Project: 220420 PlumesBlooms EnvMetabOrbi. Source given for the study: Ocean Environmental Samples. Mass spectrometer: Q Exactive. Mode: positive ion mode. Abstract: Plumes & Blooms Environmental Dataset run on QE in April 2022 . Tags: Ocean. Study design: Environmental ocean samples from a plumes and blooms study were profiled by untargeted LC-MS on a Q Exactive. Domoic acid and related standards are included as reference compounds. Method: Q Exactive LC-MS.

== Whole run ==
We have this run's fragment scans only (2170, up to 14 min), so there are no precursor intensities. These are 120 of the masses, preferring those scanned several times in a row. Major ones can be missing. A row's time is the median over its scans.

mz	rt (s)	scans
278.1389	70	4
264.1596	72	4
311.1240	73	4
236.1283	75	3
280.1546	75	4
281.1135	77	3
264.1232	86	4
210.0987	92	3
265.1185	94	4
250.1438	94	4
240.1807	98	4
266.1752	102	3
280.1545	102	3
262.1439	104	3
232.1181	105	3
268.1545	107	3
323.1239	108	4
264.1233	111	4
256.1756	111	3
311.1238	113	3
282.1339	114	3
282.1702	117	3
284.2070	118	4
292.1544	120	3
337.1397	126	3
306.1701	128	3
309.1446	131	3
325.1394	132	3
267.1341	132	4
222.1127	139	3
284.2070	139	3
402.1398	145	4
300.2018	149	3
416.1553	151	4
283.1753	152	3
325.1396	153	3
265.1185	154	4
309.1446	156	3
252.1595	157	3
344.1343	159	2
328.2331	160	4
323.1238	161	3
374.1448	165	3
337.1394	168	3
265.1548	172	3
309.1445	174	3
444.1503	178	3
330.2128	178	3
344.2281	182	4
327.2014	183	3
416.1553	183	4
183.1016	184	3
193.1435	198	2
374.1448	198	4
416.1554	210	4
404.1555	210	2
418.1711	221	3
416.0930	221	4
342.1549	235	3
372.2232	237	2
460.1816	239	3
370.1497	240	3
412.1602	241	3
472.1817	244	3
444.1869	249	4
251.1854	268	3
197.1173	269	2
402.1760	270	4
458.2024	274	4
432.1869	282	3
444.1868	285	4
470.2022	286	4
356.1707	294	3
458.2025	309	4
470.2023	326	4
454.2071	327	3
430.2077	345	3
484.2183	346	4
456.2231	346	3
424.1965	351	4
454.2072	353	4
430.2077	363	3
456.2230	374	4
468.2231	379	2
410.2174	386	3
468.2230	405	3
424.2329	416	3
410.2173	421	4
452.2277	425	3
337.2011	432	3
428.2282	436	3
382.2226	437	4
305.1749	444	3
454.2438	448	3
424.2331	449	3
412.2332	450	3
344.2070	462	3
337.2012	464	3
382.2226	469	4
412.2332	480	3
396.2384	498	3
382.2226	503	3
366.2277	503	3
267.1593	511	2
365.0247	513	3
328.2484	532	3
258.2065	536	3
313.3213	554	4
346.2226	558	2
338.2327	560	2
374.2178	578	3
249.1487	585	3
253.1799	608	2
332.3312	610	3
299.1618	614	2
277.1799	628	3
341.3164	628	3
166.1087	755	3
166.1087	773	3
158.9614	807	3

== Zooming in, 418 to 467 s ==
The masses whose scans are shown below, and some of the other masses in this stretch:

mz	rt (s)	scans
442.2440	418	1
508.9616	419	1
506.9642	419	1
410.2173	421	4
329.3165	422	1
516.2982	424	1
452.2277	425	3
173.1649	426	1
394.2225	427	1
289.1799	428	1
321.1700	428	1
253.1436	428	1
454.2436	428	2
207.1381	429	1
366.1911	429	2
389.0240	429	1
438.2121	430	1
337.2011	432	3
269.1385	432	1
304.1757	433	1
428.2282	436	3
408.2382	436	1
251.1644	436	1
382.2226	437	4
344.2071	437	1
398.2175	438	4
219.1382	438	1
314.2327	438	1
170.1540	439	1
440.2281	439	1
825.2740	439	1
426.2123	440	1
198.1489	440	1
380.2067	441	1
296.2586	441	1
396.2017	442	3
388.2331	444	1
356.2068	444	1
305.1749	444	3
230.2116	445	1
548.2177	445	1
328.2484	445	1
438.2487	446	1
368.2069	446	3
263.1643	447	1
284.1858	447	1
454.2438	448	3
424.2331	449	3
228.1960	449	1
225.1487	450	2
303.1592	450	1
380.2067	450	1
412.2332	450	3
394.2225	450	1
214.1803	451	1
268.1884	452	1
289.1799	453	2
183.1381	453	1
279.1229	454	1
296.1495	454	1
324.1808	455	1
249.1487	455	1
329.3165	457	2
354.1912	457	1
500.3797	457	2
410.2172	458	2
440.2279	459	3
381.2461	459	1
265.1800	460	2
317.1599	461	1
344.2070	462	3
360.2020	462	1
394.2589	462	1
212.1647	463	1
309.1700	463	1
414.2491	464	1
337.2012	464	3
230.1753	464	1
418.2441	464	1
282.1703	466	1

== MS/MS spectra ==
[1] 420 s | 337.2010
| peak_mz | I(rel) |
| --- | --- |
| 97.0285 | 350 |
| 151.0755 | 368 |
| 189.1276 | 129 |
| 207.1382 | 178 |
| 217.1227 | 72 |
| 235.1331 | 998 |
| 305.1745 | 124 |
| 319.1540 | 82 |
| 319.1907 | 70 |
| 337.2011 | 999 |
Composition C19H29O5+; not identified further.
Peaks:
- 337.2011 C19H29O5+ (precursor)
- 319.1907 C19H27O4+ loss of H2O
- 305.1745 C18H25O4+ loss of CH4O
- 235.1331 C14H19O3+
- 217.1227 C14H17O2+
- 207.1382 C13H19O2+
- 189.1276 C13H17O+
- 151.0755 C9H11O2+
- 97.0285 C5H5O2+

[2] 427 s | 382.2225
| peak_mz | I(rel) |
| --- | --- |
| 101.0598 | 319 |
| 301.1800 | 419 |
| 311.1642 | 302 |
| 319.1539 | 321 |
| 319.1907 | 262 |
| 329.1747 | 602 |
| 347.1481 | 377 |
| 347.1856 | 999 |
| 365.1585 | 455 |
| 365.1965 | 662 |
C20H32NO6+; most likely C20H28O6 as [M+NH4]+. No structure assigned.
Peaks:
- 365.1965 C20H29O6+ loss of NH3
- 347.1856 C20H27O5+ loss of H2O + NH3
- 329.1747 C20H25O4+ loss of 2 H2O + NH3
- 319.1907 C19H27O4+ loss of CH5NO2
- 319.1539 C18H23O5+
- 311.1642 C20H23O3+
- 301.1800 C19H25O3+
- 101.0598 C5H9O2+

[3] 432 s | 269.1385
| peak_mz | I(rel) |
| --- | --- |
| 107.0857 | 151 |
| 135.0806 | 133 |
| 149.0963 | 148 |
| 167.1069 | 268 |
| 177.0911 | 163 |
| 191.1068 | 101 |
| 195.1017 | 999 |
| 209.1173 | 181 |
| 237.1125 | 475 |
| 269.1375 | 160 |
Composition C14H21O5+; not identified further.
Peaks:
- 269.1375 C14H21O5+ (precursor)
- 237.1125 C13H17O4+ loss of CH4O
- 209.1173 C12H17O3+ loss of C2H4O2
- 195.1017 C11H15O3+ loss of C3H6O2
- 191.1068 C12H15O2+ loss of C2H6O3
- 177.0911 C11H13O2+ loss of C3H8O3
- 167.1069 C10H15O2+
- 149.0963 C10H13O+
- 135.0806 C9H11O+
- 107.0857 C8H11+

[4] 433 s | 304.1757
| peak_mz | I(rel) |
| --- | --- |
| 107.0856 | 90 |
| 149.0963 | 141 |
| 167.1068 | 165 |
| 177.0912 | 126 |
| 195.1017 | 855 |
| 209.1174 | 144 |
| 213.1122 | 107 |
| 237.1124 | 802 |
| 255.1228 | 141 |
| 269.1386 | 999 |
Composition C14H26NO6+; not identified further.
Peaks:
- 269.1386 C14H21O5+ loss of H2O + NH3
- 255.1228 C13H19O5+
- 237.1124 C13H17O4+
- 213.1122 C11H17O4+ loss of C3H9NO2
- 209.1174 C12H17O3+
- 195.1017 C11H15O3+
- 177.0912 C11H13O2+
- 167.1068 C10H15O2+
- 149.0963 C10H13O+
- 107.0856 C8H11+

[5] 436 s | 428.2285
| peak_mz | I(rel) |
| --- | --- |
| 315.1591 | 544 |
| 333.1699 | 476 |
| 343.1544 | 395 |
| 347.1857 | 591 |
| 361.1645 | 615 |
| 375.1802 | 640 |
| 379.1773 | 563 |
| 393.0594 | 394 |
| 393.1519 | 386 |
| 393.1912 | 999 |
C21H34NO8+; most likely C21H30O8 as [M+NH4]+. No structure assigned.
Peaks:
- 393.1912 C21H29O7+ loss of H2O + NH3
- 375.1802 C21H27O6+ loss of 2 H2O + NH3
- 361.1645 C20H25O6+
- 347.1857 C20H27O5+
- 343.1544 C20H23O5+
- 333.1699 C19H25O5+
- 315.1591 C19H23O4+

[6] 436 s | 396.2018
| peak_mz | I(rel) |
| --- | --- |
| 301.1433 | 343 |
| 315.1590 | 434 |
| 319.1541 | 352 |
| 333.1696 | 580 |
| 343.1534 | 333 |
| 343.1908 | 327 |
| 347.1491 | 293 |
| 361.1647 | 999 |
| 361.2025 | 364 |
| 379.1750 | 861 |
C20H30NO7+; most likely C20H26O7 as [M+NH4]+. No structure assigned.
Peaks:
- 379.1750 C20H27O7+ loss of NH3
- 361.1647 C20H25O6+ loss of H2O + NH3
- 347.1491 C19H23O6+
- 343.1534 C20H23O5+ loss of 2 H2O + NH3
- 333.1696 C19H25O5+ loss of CH5NO2
- 319.1541 C18H23O5+ loss of C2H7NO2
- 315.1590 C19H23O4+
- 301.1433 C18H21O4+

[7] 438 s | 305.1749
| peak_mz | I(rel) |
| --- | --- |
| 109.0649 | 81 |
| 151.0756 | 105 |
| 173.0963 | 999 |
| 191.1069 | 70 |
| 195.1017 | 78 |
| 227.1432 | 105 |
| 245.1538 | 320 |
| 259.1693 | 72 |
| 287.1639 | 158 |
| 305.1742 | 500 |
Composition C18H25O4+; not identified further.
Peaks:
- 305.1742 C18H25O4+ (precursor)
- 287.1639 C18H23O3+ loss of H2O
- 259.1693 C17H23O2+ loss of CH2O2
- 245.1538 C16H21O2+ loss of C2H4O2
- 227.1432 C16H19O+ loss of C2H6O3
- 195.1017 C11H15O3+
- 191.1069 C12H15O2+
- 173.0963 C12H13O+
- 151.0756 C9H11O2+
- 109.0649 C7H9O+

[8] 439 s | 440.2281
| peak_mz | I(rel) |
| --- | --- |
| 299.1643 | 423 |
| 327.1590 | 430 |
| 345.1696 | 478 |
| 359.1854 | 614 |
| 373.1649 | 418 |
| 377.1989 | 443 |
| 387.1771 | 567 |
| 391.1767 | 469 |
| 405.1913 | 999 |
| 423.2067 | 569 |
C22H34NO8+; most likely C22H30O8 as [M+NH4]+. No structure assigned.
Peaks:
- 405.1913 C22H29O7+ loss of H2O + NH3
- 391.1767 C21H27O7+
- 373.1649 C21H25O6+
- 359.1854 C21H27O5+
- 345.1696 C20H25O5+
- 327.1590 C20H23O4+
- 299.1643 C19H23O3+

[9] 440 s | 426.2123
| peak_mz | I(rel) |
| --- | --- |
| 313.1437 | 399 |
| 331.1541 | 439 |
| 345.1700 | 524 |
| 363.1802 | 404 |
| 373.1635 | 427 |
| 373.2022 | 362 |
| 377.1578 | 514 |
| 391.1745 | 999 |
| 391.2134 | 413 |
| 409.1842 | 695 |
C21H32NO8+; most likely C21H28O8 as [M+NH4]+. No structure assigned.
Peaks:
- 391.1745 C21H27O7+ loss of H2O + NH3
- 363.1802 C20H27O6+ loss of CH5NO2
- 345.1700 C20H25O5+
- 331.1541 C19H23O5+
- 313.1437 C19H21O4+

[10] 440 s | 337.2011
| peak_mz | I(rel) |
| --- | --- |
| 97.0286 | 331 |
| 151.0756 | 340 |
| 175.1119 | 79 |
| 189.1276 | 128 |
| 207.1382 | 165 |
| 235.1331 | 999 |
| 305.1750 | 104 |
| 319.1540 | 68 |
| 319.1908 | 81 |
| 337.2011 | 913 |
Composition C19H29O5+; not identified further.
Peaks:
- 337.2011 C19H29O5+ (precursor)
- 319.1908 C19H27O4+ loss of H2O
- 305.1750 C18H25O4+ loss of CH4O
- 235.1331 C14H19O3+
- 207.1382 C13H19O2+
- 189.1276 C13H17O+
- 175.1119 C12H15O+
- 151.0756 C9H11O2+
- 97.0286 C5H5O2+

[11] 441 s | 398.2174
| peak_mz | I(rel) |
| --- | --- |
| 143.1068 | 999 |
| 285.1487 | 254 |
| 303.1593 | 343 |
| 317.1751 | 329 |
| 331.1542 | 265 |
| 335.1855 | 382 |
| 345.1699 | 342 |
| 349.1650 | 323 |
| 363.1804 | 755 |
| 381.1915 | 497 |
C20H32NO7+; most likely C20H28O7 as [M+NH4]+. No structure assigned.
Peaks:
- 381.1915 C20H29O7+ loss of NH3
- 363.1804 C20H27O6+ loss of H2O + NH3
- 349.1650 C19H25O6+
- 345.1699 C20H25O5+ loss of 2 H2O + NH3
- 335.1855 C19H27O5+ loss of CH5NO2
- 331.1542 C19H23O5+
- 317.1751 C19H25O4+
- 303.1593 C18H23O4+
- 285.1487 C18H21O3+
- 143.1068 C8H15O2+

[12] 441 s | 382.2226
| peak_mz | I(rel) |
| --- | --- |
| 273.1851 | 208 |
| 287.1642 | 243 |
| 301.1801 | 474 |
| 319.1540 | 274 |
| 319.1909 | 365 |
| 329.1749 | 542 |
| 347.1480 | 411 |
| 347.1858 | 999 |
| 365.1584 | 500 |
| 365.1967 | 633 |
C20H32NO6+; most likely C20H28O6 as [M+NH4]+. No structure assigned.
Peaks:
- 365.1967 C20H29O6+ loss of NH3
- 347.1858 C20H27O5+ loss of H2O + NH3
- 329.1749 C20H25O4+ loss of 2 H2O + NH3
- 319.1909 C19H27O4+ loss of CH5NO2
- 319.1540 C18H23O5+
- 301.1801 C19H25O3+
- 287.1642 C18H23O3+
- 273.1851 C18H25O2+

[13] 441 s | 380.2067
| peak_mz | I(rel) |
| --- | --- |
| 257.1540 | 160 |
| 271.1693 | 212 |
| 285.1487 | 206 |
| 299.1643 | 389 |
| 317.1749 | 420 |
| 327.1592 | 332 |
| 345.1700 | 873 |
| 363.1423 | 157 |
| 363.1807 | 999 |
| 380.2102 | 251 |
Composition C20H30NO6+; not identified further.
Peaks:
- 380.2102 C20H30NO6+ (precursor)
- 363.1807 C20H27O6+ loss of NH3
- 345.1700 C20H25O5+ loss of H2O + NH3
- 327.1592 C20H23O4+ loss of 2 H2O + NH3
- 317.1749 C19H25O4+ loss of CH5NO2
- 299.1643 C19H23O3+
- 285.1487 C18H21O3+
- 271.1693 C18H23O2+
- 257.1540 C17H21O2+

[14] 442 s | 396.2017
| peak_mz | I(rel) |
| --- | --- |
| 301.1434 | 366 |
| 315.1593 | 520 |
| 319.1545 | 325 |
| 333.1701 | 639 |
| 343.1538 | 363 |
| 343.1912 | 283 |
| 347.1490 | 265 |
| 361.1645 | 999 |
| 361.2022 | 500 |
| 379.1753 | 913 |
C20H30NO7+; most likely C20H26O7 as [M+NH4]+. No structure assigned.
Peaks:
- 379.1753 C20H27O7+ loss of NH3
- 361.1645 C20H25O6+ loss of H2O + NH3
- 347.1490 C19H23O6+
- 343.1538 C20H23O5+ loss of 2 H2O + NH3
- 333.1701 C19H25O5+ loss of CH5NO2
- 319.1545 C18H23O5+ loss of C2H7NO2
- 315.1593 C19H23O4+
- 301.1434 C18H21O4+

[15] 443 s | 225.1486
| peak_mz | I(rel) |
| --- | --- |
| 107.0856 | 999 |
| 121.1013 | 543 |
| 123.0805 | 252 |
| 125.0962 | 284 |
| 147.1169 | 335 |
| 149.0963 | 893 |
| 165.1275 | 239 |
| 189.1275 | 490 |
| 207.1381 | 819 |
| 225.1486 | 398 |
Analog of 7-methylidene-10-oxo-4-propan-2-ylundec-5-enoic acid (C=C(C=CC(CCC(=O)O)C(C)C)CCC(C)=O); mass difference -28.0313, -C2H4. Formula C13H20O3, [M+H]+. The link is tentative.
Peaks:
- 225.1486 C13H21O3+ (precursor)
- 207.1381 C13H19O2+ loss of H2O
- 189.1275 C13H17O+ loss of 2 H2O
- 165.1275 C11H17O+ loss of C2H4O2
- 149.0963 C10H13O+ loss of C3H8O2
- 147.1169 C11H15+ loss of C2H6O3
- 123.0805 C8H11O+
- 121.1013 C9H13+
- 107.0856 C8H11+

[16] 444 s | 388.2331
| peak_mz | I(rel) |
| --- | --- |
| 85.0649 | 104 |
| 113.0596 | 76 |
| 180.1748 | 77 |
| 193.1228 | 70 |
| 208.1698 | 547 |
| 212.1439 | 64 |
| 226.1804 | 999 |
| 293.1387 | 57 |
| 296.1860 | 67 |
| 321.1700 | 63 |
Composition C19H34NO7+; not identified further.
Peaks:
- 321.1700 C18H25O5+
- 296.1860 C16H26NO4+ loss of C3H8O3
- 293.1387 C16H21O5+
- 226.1804 C13H24NO2+
- 212.1439 C15H18N+
- 208.1698 C13H22NO+
- 193.1228 C12H17O2+
- 180.1748 C12H22N+
- 113.0596 C6H9O2+
- 85.0649 C5H9O+

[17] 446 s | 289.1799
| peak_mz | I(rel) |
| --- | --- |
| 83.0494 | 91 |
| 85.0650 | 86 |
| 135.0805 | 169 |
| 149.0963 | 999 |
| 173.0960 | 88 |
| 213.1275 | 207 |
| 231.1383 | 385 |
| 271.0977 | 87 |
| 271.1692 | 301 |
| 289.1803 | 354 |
Composition C18H25O3+; not identified further.
Peaks:
- 289.1803 C18H25O3+ (precursor)
- 271.1692 C18H23O2+ loss of H2O
- 231.1383 C15H19O2+ loss of C3H6O
- 213.1275 C15H17O+ loss of C3H8O2
- 173.0960 C12H13O+
- 149.0963 C10H13O+
- 135.0805 C9H11O+
- 85.0650 C5H9O+
- 83.0494 C5H7O+

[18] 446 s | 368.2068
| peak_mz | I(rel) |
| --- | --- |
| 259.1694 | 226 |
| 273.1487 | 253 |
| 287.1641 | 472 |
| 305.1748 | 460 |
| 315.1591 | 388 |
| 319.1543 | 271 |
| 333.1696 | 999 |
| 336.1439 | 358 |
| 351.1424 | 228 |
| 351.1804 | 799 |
C19H30NO6+; most likely C19H26O6 as [M+NH4]+. No structure assigned.
Peaks:
- 351.1804 C19H27O6+ loss of NH3
- 333.1696 C19H25O5+ loss of H2O + NH3
- 319.1543 C18H23O5+
- 315.1591 C19H23O4+ loss of 2 H2O + NH3
- 305.1748 C18H25O4+ loss of CH5NO2
- 287.1641 C18H23O3+
- 273.1487 C17H21O3+
- 259.1694 C17H23O2+

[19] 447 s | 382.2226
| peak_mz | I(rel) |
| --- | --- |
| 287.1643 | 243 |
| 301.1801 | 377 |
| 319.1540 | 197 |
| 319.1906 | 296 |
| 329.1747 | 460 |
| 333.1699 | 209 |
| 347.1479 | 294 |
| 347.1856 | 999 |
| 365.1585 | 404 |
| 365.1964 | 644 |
C20H32NO6+; most likely C20H28O6 as [M+NH4]+. No structure assigned.
Peaks:
- 365.1964 C20H29O6+ loss of NH3
- 347.1856 C20H27O5+ loss of H2O + NH3
- 333.1699 C19H25O5+
- 329.1747 C20H25O4+ loss of 2 H2O + NH3
- 319.1906 C19H27O4+ loss of CH5NO2
- 319.1540 C18H23O5+
- 301.1801 C19H25O3+
- 287.1643 C18H23O3+

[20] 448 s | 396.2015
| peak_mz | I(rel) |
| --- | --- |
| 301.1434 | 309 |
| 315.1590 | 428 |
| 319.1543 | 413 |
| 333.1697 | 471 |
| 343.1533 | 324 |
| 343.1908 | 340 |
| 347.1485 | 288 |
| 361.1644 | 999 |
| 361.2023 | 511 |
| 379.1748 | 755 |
C20H30NO7+; most likely C20H26O7 as [M+NH4]+. No structure assigned.
Peaks:
- 379.1748 C20H27O7+ loss of NH3
- 361.1644 C20H25O6+ loss of H2O + NH3
- 347.1485 C19H23O6+
- 333.1697 C19H25O5+ loss of CH5NO2
- 319.1543 C18H23O5+ loss of C2H7NO2
- 315.1590 C19H23O4+
- 301.1434 C18H21O4+

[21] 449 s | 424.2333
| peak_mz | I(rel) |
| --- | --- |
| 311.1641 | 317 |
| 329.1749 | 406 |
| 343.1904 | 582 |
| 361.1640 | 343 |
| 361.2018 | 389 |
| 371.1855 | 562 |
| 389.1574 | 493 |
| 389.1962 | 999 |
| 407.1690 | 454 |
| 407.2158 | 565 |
C22H34NO7+; most likely C22H30O7 as [M+NH4]+. No structure assigned.
Peaks:
- 389.1962 C22H29O6+ loss of H2O + NH3
- 371.1855 C22H27O5+ loss of 2 H2O + NH3
- 361.2018 C21H29O5+ loss of CH5NO2
- 361.1640 C20H25O6+
- 343.1904 C21H27O4+
- 329.1749 C20H25O4+
- 311.1641 C20H23O3+

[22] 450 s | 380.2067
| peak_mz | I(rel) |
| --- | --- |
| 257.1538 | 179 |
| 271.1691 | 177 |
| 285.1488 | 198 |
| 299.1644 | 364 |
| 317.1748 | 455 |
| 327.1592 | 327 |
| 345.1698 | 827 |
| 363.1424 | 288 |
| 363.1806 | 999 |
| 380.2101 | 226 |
C20H30NO6+; most likely C20H26O6 as [M+NH4]+. No structure assigned.
Peaks:
- 380.2101 C20H30NO6+ (precursor)
- 363.1806 C20H27O6+ loss of NH3
- 345.1698 C20H25O5+ loss of H2O + NH3
- 327.1592 C20H23O4+ loss of 2 H2O + NH3
- 317.1748 C19H25O4+ loss of CH5NO2
- 299.1644 C19H23O3+
- 285.1488 C18H21O3+
- 271.1691 C18H23O2+
- 257.1538 C17H21O2+

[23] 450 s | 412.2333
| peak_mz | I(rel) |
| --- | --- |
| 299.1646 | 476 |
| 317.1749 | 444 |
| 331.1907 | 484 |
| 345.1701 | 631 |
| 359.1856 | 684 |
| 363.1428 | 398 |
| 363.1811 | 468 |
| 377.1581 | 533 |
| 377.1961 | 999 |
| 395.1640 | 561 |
C21H34NO7+; most likely C21H30O7 as [M+NH4]+. No structure assigned.
Peaks:
- 377.1961 C21H29O6+ loss of H2O + NH3
- 363.1811 C20H27O6+
- 359.1856 C21H27O5+ loss of 2 H2O + NH3
- 345.1701 C20H25O5+
- 331.1907 C20H27O4+
- 317.1749 C19H25O4+
- 299.1646 C19H23O3+

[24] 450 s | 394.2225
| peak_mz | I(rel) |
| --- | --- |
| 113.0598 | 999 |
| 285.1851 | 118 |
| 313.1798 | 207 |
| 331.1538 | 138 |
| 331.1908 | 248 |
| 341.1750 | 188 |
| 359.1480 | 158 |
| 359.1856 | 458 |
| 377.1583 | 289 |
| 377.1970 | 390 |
C21H32NO6+; most likely C21H28O6 as [M+NH4]+. No structure assigned.
Peaks:
- 377.1970 C21H29O6+ loss of NH3
- 359.1856 C21H27O5+ loss of H2O + NH3
- 341.1750 C21H25O4+ loss of 2 H2O + NH3
- 331.1908 C20H27O4+ loss of CH5NO2
- 331.1538 C19H23O5+
- 313.1798 C20H25O3+
- 285.1851 C19H25O2+
- 113.0598 C6H9O2+

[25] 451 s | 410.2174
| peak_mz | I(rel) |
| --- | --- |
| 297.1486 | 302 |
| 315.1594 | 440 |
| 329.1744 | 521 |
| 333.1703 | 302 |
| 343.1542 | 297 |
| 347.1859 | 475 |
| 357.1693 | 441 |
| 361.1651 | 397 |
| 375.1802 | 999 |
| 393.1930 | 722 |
C21H32NO7+; most likely C21H28O7 as [M+NH4]+. No structure assigned.
Peaks:
- 375.1802 C21H27O6+ loss of H2O + NH3
- 361.1651 C20H25O6+
- 357.1693 C21H25O5+ loss of 2 H2O + NH3
- 347.1859 C20H27O5+ loss of CH5NO2
- 343.1542 C20H23O5+
- 333.1703 C19H25O5+ loss of C2H7NO2
- 329.1744 C20H25O4+
- 315.1594 C19H23O4+
- 297.1486 C19H21O3+

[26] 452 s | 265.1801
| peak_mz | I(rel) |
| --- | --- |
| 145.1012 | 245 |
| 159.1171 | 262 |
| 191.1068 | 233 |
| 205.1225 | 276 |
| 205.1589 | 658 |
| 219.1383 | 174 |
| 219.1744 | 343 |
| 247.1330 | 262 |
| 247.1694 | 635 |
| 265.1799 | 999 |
Composition C16H25O3+; not identified further.
Peaks:
- 265.1799 C16H25O3+ (precursor)
- 247.1694 C16H23O2+ loss of H2O
- 219.1744 C15H23O+ loss of CH2O2
- 219.1383 C14H19O2+ loss of C2H6O
- 205.1589 C14H21O+ loss of C2H4O2
- 205.1225 C13H17O2+ loss of C3H8O
- 191.1068 C12H15O2+ loss of C4H10O
- 159.1171 C12H15+
- 145.1012 C11H13+

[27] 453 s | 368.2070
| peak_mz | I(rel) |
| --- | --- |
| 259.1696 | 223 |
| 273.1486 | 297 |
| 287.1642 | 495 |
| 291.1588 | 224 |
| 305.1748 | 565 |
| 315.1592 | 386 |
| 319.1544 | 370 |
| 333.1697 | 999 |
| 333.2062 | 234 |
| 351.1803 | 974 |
C19H30NO6+; most likely C19H26O6 as [M+NH4]+. No structure assigned.
Peaks:
- 351.1803 C19H27O6+ loss of NH3
- 333.1697 C19H25O5+ loss of H2O + NH3
- 319.1544 C18H23O5+
- 315.1592 C19H23O4+ loss of 2 H2O + NH3
- 305.1748 C18H25O4+ loss of CH5NO2
- 291.1588 C17H23O4+ loss of C2H7NO2
- 287.1642 C18H23O3+
- 273.1486 C17H21O3+
- 259.1696 C17H23O2+

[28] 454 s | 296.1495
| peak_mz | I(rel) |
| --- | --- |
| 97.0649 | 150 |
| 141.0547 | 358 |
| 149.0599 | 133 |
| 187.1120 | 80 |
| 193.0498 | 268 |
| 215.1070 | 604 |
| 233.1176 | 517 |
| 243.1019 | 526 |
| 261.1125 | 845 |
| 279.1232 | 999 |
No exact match. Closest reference: Ambrosic acid, C=C(C(=O)O)C1CC2(C)C(=O)CCC23OC1CC3C ([M+NH4]+ 282.1700), shifted by +13.9793 (+O -H2). So [M+NH4]+ of C15H18O5. The link is tentative.
Peaks:
- 279.1232 C15H19O5+ loss of NH3
- 261.1125 C15H17O4+ loss of H2O + NH3
- 243.1019 C15H15O3+ loss of 2 H2O + NH3
- 233.1176 C14H17O3+ loss of CH5NO2
- 215.1070 C14H15O2+
- 187.1120 C13H15O+
- 141.0547 C7H9O3+

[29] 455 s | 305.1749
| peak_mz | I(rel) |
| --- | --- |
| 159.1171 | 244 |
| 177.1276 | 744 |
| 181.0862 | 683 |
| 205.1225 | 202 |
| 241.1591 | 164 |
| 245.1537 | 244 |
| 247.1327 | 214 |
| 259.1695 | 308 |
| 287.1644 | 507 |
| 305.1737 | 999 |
Composition C18H25O4+; not identified further.
Peaks:
- 305.1737 C18H25O4+ (precursor)
- 287.1644 C18H23O3+ loss of H2O
- 259.1695 C17H23O2+ loss of CH2O2
- 247.1327 C15H19O3+ loss of C3H6O
- 245.1537 C16H21O2+ loss of C2H4O2
- 241.1591 C17H21O+ loss of CH2O2 + H2O
- 205.1225 C13H17O2+
- 181.0862 C10H13O3+
- 177.1276 C12H17O+
- 159.1171 C12H15+

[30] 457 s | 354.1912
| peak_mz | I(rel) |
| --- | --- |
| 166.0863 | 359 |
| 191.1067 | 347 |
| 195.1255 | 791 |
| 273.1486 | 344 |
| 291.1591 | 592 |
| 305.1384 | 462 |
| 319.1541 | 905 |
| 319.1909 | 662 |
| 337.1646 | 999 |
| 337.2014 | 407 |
Composition C18H28NO6+; not identified further.
Peaks:
- 337.1646 C18H25O6+ loss of NH3
- 319.1541 C18H23O5+ loss of H2O + NH3
- 305.1384 C17H21O5+
- 291.1591 C17H23O4+ loss of CH5NO2
- 273.1486 C17H21O3+
- 195.1255 C11H17NO2+•
- 191.1067 C12H15O2+
- 166.0863 C9H12NO2+

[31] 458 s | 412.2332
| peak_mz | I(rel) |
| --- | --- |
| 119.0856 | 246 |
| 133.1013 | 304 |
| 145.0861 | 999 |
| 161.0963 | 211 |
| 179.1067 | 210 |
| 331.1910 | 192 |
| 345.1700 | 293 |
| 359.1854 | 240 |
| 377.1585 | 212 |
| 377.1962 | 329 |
C21H34NO7+; most likely C21H30O7 as [M+NH4]+. No structure assigned.
Peaks:
- 377.1962 C21H29O6+ loss of H2O + NH3
- 359.1854 C21H27O5+ loss of 2 H2O + NH3
- 345.1700 C20H25O5+
- 331.1910 C20H27O4+
- 179.1067 C11H15O2+
- 161.0963 C11H13O+
- 145.0861 C7H13O3+
- 133.1013 C10H13+
- 119.0856 C9H11+

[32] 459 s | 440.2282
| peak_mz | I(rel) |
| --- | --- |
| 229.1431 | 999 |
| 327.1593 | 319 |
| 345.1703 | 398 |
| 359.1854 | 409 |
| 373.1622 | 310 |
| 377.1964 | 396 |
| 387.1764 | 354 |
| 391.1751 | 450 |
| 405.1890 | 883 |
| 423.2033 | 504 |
Composition C22H34NO8+; not identified further.
Peaks:
- 391.1751 C21H27O7+
- 377.1964 C21H29O6+ loss of CH5NO2
- 359.1854 C21H27O5+
- 345.1703 C20H25O5+
- 327.1593 C20H23O4+
- 229.1431 C12H21O4+

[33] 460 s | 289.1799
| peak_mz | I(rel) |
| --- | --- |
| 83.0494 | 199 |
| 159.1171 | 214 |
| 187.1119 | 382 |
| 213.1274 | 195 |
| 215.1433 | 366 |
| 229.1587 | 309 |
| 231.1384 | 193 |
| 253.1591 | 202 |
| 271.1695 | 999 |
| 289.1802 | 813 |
Composition C18H25O3+; not identified further.
Peaks:
- 289.1802 C18H25O3+ (precursor)
- 271.1695 C18H23O2+ loss of H2O
- 253.1591 C18H21O+ loss of 2 H2O
- 231.1384 C15H19O2+ loss of C3H6O
- 229.1587 C16H21O+ loss of C2H4O2
- 215.1433 C15H19O+ loss of C3H6O2
- 213.1274 C15H17O+ loss of C3H8O2
- 187.1119 C13H15O+
- 159.1171 C12H15+
- 83.0494 C5H7O+

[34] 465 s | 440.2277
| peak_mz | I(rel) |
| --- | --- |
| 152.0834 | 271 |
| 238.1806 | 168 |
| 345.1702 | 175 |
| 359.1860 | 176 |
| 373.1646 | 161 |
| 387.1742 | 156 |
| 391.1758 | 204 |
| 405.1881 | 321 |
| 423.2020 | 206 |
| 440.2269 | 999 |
Composition C22H34NO8+; not identified further.
Peaks:
- 440.2269 C22H34NO8+ (precursor)
- 423.2020 C22H31O8+ loss of NH3
- 391.1758 C21H27O7+
- 373.1646 C21H25O6+
- 359.1860 C21H27O5+
- 345.1702 C20H25O5+
- 238.1806 C14H24NO2+
- 152.0834 C9H12O2+•

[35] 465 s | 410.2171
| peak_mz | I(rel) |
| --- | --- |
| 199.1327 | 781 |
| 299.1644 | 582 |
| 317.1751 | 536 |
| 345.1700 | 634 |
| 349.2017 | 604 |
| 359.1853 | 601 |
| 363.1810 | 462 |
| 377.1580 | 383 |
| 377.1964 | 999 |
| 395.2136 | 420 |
Ion formula probably C21H32NO7+.
Peaks:
- 363.1810 C20H27O6+ loss of CH5NO
- 349.2017 C20H29O5+ loss of CH3NO2
- 345.1700 C20H25O5+
- 317.1751 C19H25O4+ loss of C2H7NO3
- 299.1644 C19H23O3+
- 199.1327 C11H19O3+

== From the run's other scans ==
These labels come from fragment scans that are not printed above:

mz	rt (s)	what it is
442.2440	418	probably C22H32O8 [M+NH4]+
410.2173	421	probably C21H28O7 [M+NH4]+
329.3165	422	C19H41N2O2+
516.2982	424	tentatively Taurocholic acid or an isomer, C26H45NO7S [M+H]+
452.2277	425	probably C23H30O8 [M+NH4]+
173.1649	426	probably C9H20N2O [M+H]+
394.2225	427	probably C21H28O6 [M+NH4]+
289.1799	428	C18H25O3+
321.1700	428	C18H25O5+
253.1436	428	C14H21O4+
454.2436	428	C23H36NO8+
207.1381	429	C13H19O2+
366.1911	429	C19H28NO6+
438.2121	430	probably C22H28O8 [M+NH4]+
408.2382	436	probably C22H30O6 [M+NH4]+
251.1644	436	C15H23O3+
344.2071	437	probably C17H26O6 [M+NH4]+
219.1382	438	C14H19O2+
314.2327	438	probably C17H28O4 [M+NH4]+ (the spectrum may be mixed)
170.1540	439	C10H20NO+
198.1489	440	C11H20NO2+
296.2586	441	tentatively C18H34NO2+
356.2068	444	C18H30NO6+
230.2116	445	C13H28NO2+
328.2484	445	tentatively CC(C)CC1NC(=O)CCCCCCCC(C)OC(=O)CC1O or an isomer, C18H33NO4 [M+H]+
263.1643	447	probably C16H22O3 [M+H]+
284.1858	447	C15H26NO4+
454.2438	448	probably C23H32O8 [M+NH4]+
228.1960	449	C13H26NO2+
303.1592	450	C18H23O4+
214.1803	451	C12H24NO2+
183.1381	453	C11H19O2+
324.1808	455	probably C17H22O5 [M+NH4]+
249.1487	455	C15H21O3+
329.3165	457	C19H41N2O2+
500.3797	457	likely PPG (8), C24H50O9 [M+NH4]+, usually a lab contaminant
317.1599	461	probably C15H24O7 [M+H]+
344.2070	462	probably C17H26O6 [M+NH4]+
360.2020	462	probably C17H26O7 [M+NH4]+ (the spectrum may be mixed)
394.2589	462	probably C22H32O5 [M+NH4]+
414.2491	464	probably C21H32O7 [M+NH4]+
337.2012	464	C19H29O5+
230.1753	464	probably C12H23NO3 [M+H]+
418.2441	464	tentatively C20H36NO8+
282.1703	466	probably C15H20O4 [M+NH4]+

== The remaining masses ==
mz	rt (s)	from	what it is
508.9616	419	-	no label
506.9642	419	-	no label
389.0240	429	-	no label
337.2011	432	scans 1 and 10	C19H29O5+
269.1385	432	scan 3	C14H21O5+
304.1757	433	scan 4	C14H26NO6+
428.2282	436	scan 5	probably C21H30O8 [M+NH4]+
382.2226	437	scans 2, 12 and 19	probably C20H28O6 [M+NH4]+
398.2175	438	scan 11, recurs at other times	probably C20H28O7 [M+NH4]+ (perhaps background, or a peak's tail)
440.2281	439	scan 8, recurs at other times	probably C22H30O8 [M+NH4]+ (perhaps background, or a peak's tail)
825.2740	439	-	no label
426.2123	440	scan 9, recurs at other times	probably C21H28O8 [M+NH4]+ (perhaps background, or a peak's tail)
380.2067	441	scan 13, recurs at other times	C20H30NO6+ (perhaps background, or a peak's tail)
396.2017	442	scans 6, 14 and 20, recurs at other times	probably C20H26O7 [M+NH4]+ (perhaps background, or a peak's tail)
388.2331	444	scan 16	C19H34NO7+
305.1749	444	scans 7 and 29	C18H25O4+
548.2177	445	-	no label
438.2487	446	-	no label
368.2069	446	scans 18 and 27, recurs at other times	probably C19H26O6 [M+NH4]+ (perhaps background, or a peak's tail)
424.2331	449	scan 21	probably C22H30O7 [M+NH4]+
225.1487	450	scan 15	probably C13H20O3 [M+H]+
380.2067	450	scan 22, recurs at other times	probably C20H26O6 [M+NH4]+ (perhaps background, or a peak's tail)
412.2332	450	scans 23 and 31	probably C21H30O7 [M+NH4]+
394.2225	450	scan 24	probably C21H28O6 [M+NH4]+
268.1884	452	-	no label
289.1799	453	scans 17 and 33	C18H25O3+
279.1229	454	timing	probably [M+H]+ of the molecule that gives 296.1495 (C15H18O5)
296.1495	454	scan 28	probably C15H18O5 [M+NH4]+
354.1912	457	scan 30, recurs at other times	C18H28NO6+ (perhaps background, or a peak's tail)
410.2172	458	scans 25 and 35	probably C21H28O7 [M+NH4]+
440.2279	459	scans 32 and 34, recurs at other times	C22H34NO8+ (perhaps background, or a peak's tail)
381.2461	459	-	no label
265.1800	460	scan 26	C16H25O3+
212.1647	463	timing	probably [M+H-H2O]+ of the molecule that gives 230.1753 (C12H23NO3)
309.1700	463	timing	probably [M+H-H2O]+ of the molecule that gives 344.2070 (C17H26O6)

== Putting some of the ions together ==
- At 454 s, 2 masses probably come from one molecule, C15H18O5: 296.1495 [M+NH4]+ and 279.1229 [M+H]+.
- At 462 s, 2 masses probably come from one molecule, C17H26O6: 344.2070 [M+NH4]+ and 309.1700 [M+H-H2O]+.
- At 464 s, 2 masses probably come from one molecule, C12H23NO3: 230.1753 [M+H]+ and 212.1647 [M+H-H2O]+.